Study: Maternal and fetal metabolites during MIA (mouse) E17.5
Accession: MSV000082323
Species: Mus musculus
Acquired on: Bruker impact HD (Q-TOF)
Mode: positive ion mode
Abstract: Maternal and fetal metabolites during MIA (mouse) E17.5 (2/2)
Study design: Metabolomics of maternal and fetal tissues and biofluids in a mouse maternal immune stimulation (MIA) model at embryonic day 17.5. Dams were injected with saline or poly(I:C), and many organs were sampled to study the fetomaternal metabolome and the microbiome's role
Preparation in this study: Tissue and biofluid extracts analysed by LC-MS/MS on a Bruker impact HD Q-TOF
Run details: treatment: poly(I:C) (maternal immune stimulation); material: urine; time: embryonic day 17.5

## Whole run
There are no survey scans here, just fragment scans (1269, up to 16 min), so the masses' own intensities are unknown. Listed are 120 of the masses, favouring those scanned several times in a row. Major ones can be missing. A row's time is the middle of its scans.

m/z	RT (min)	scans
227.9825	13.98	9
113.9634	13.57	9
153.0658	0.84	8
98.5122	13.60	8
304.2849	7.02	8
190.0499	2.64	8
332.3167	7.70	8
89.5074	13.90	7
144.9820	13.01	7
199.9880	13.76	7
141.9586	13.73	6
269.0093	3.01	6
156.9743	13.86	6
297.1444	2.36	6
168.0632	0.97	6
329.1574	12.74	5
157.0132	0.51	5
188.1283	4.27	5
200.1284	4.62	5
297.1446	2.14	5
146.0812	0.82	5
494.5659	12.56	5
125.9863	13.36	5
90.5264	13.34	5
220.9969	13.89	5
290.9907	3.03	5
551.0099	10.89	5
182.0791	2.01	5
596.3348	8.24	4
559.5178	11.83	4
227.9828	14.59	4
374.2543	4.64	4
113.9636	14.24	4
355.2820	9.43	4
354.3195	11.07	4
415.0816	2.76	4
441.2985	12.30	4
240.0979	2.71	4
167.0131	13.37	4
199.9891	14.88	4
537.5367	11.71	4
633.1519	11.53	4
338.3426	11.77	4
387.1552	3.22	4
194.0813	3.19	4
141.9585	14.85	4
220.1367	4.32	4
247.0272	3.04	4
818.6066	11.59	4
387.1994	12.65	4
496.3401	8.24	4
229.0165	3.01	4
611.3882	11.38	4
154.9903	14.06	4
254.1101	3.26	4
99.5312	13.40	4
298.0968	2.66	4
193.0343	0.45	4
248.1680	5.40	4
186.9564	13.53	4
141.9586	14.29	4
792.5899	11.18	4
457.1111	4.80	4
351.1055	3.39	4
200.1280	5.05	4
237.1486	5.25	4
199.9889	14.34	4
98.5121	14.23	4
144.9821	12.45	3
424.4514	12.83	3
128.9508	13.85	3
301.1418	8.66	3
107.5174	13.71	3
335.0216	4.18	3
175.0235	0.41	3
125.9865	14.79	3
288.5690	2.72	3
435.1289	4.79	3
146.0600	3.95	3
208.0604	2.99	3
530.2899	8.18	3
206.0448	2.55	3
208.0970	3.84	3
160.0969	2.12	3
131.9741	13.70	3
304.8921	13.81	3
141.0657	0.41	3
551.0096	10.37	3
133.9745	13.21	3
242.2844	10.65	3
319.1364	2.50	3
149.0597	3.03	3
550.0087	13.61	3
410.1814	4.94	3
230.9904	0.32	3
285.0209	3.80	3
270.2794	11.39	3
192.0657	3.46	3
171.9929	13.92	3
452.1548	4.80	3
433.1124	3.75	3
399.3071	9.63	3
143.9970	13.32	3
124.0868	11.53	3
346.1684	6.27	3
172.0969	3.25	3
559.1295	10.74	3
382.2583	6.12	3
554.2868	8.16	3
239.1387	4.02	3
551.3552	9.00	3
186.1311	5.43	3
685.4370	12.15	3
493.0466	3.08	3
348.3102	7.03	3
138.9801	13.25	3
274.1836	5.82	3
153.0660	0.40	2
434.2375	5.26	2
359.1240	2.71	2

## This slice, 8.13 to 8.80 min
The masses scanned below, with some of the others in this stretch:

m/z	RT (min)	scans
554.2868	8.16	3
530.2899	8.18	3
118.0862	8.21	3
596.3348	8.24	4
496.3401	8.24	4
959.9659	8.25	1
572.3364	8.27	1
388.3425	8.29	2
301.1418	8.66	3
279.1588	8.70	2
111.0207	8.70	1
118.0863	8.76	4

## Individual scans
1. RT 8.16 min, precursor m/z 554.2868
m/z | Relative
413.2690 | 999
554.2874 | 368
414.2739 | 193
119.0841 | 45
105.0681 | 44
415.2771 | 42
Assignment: Tentative composition C26H46NNaO8P+.

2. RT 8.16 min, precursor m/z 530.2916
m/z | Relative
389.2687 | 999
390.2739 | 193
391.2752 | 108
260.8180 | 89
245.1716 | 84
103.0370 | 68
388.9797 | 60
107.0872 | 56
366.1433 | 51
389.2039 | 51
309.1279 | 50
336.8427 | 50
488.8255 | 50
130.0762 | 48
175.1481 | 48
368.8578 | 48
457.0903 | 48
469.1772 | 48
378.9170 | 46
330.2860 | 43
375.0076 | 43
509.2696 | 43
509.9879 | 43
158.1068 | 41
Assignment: The ion is C26H45NO8P+. Estimated probability 0.97. Likely class: Glycerophospholipids. A better scan would help confirm this.
Peak formulas, by exact mass: 389.2687 = C24H37O4+ | 175.1481 = C13H19+

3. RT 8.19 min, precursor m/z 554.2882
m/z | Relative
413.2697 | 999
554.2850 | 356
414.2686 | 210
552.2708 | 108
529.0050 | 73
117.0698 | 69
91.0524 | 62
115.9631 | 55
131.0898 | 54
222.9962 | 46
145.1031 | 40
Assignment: Tentative composition C26H46NNaO8P+.
Peak formulas, by exact mass: 554.2850 = C26H46NNaO8P+ precursor | 117.0698 = C9H9+

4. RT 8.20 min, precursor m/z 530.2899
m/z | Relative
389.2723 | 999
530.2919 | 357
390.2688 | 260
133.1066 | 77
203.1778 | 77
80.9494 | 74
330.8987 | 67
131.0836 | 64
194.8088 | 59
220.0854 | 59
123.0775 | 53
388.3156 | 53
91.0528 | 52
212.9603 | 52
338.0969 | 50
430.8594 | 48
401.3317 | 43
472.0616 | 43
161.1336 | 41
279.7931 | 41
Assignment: Tentative composition C26H45NO8P+.
Peak formulas, by exact mass: 530.2919 = C26H45NO8P+ precursor | 203.1778 = C15H23+ | 161.1336 = C12H17+

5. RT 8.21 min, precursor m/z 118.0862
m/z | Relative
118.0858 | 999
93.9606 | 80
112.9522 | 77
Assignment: Tentative composition C5H12NO2+. A better scan would help confirm this.

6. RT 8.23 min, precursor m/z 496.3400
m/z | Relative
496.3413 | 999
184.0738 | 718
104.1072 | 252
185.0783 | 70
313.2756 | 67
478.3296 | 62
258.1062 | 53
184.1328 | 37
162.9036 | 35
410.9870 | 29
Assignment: Fragments are those of a lysophosphatidylcholine. Mass fits LPC 16:0, C24H50NO7P, as [M+H]+.
Peak formulas, by exact mass: 496.3413 = C24H51NO7P+ precursor | 478.3296 = C24H49NO6P+ | 313.2756 = C19H37O3+ | 184.1328 = C10H18NO2+ | 184.0738 = C5H15NO4P+ | 104.1072 = C5H14NO+

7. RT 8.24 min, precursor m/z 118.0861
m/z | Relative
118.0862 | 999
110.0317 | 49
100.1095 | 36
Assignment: Tentative composition C5H12NO2+. A better scan would help confirm this.

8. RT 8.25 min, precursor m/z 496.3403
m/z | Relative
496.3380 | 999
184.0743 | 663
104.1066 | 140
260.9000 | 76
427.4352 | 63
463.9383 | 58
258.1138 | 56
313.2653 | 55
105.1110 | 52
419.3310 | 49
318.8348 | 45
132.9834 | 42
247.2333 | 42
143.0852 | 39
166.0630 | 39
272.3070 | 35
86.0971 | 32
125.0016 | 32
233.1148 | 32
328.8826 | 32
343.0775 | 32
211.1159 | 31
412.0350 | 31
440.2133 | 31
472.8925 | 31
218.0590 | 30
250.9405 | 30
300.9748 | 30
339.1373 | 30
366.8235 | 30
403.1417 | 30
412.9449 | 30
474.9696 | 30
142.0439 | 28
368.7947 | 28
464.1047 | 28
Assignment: Level 3: LPC 16:0 | C24H50NO7P | [M+H]+.
Peak formulas, by exact mass: 496.3380 = C24H51NO7P+ precursor | 419.3310 = C23H48O4P+ | 166.0630 = C5H13NO3P+ | 143.0852 = C11H11+ | 104.1066 = C5H14NO+ | 86.0971 = C5H12N+

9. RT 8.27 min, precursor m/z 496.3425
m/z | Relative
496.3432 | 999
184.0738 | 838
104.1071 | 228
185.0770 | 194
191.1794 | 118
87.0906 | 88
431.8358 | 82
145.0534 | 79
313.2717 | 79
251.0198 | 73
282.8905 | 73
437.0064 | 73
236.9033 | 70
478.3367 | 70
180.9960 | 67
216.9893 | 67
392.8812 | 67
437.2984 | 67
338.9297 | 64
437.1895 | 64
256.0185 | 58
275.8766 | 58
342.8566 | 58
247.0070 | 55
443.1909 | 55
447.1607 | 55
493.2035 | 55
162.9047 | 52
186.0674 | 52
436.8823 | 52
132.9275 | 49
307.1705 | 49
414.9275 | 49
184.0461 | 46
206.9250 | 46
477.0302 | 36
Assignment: Fragments are those of a lysophosphatidylcholine. Mass fits LPC 16:0, C24H50NO7P, as [M+H]+.
Peak formulas, by exact mass: 496.3432 = C24H51NO7P+ precursor | 313.2717 = C19H37O3+ | 191.1794 = C14H23+ | 184.0738 = C5H15NO4P+ | 104.1071 = C5H14NO+

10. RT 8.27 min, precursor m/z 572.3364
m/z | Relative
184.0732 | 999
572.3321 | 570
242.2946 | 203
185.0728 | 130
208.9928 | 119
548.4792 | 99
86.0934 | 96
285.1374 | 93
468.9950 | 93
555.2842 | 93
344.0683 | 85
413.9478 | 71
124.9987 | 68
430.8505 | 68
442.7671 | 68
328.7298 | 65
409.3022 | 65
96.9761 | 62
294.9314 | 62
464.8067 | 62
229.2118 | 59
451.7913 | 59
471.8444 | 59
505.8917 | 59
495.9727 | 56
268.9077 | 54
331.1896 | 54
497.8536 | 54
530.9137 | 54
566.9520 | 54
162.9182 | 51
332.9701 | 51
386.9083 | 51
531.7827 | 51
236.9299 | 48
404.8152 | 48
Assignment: Tentative composition C29H51NO8P+. Estimated probability 0.63.
Peak formulas, by exact mass: 572.3321 = C29H51NO8P+ precursor | 184.0732 = C5H15NO4P+ | 124.9987 = C2H6O4P+

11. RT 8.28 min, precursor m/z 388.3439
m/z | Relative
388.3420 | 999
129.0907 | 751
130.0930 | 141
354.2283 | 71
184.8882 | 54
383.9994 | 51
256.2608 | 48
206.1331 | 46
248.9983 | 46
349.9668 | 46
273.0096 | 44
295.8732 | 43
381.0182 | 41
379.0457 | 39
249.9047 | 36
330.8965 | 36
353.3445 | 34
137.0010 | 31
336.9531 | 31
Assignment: Tentative composition C22H46NO4+. A better scan would help confirm this. Estimated probability 0.68.
Peak formulas, by exact mass: 388.3420 = C22H46NO4+ precursor | 129.0907 = C7H13O2+

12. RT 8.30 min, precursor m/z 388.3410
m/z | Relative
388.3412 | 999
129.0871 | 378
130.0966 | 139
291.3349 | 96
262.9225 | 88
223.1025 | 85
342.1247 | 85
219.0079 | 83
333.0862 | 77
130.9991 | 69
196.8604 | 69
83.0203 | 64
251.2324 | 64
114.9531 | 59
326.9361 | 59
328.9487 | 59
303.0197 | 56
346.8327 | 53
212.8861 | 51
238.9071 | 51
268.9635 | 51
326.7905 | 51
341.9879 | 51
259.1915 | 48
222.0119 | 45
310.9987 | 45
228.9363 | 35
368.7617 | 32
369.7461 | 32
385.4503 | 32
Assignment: Tentative composition C22H46NO4+. A better scan would help confirm this.

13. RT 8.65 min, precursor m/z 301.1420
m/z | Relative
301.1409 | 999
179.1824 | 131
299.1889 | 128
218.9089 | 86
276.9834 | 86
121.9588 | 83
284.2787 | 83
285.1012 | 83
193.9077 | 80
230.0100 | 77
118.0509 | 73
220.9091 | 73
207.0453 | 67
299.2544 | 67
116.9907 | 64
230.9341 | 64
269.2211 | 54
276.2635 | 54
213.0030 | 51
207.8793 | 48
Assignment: The ion is C16H22NaO4+. This ion alone may not settle the call.

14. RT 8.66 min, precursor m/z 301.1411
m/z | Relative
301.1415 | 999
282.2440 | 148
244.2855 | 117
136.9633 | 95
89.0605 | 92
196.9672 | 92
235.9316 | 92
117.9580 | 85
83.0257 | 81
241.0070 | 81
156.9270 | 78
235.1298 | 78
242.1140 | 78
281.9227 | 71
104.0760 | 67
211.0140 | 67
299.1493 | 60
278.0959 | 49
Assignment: The ion is C16H22NaO4+. This ion alone may not settle the call.

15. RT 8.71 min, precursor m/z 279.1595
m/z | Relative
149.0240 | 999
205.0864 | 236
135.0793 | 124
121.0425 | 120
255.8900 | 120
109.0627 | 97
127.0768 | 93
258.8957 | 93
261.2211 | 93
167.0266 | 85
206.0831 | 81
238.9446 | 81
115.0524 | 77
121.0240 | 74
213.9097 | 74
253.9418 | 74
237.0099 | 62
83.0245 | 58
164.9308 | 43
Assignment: Tentatively Dibutyl phthalate, CCCCOC(=O)c1ccccc1C(=O)OCCCC or a related isomer (C16H22O4, [M+H]+). Estimated probability 0.63.
Structure candidates for C16H22O4 [M+H]+, most likely first: 0.22 Dibutyl phthalate, CCCCOC(=O)c1ccccc1C(=O)OCCCC | 0.05 Diisobutyl phthalate, CC(C)COC(=O)c1ccccc1C(=O)OCC(C)C | 0.73 none of these
Peak formulas, by exact mass: 205.0864 = C12H13O3+ | 149.0240 = C8H5O3+ | 135.0793 = C9H11O+

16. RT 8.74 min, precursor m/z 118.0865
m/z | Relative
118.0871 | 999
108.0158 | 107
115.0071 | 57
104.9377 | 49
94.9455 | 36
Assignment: The ion is C5H12NO2+.

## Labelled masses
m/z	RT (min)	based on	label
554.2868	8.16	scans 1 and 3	tentatively C26H46NNaO8P+
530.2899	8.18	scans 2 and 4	probably C26H45NO8P+
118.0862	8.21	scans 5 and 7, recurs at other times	tentatively C5H12NO2+ (perhaps background, or a peak's tail)
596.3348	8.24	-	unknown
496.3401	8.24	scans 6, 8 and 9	LPC 16:0, C24H50NO7P [M+H]+
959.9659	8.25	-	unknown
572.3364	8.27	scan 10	tentatively C29H51NO8P+
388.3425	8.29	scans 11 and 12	tentatively C22H46NO4+
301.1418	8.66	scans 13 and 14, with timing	probably [M+Na]+ of the molecule that gives 279.1588 (tentatively Dibutyl phthalate or an isomer), usually a lab contaminant
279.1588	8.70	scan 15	tentatively Dibutyl phthalate or an isomer, C16H22O4 [M+H]+, usually a lab contaminant
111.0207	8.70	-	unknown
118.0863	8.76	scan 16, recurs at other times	probably C5H12NO2+ (perhaps background, or a peak's tail)

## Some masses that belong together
- At 8.70 min, 2 masses probably come from one molecule, tentatively Dibutyl phthalate or an isomer (C16H22O4), usually a lab contaminant: 279.1588 [M+H]+ and 301.1418 [M+Na]+.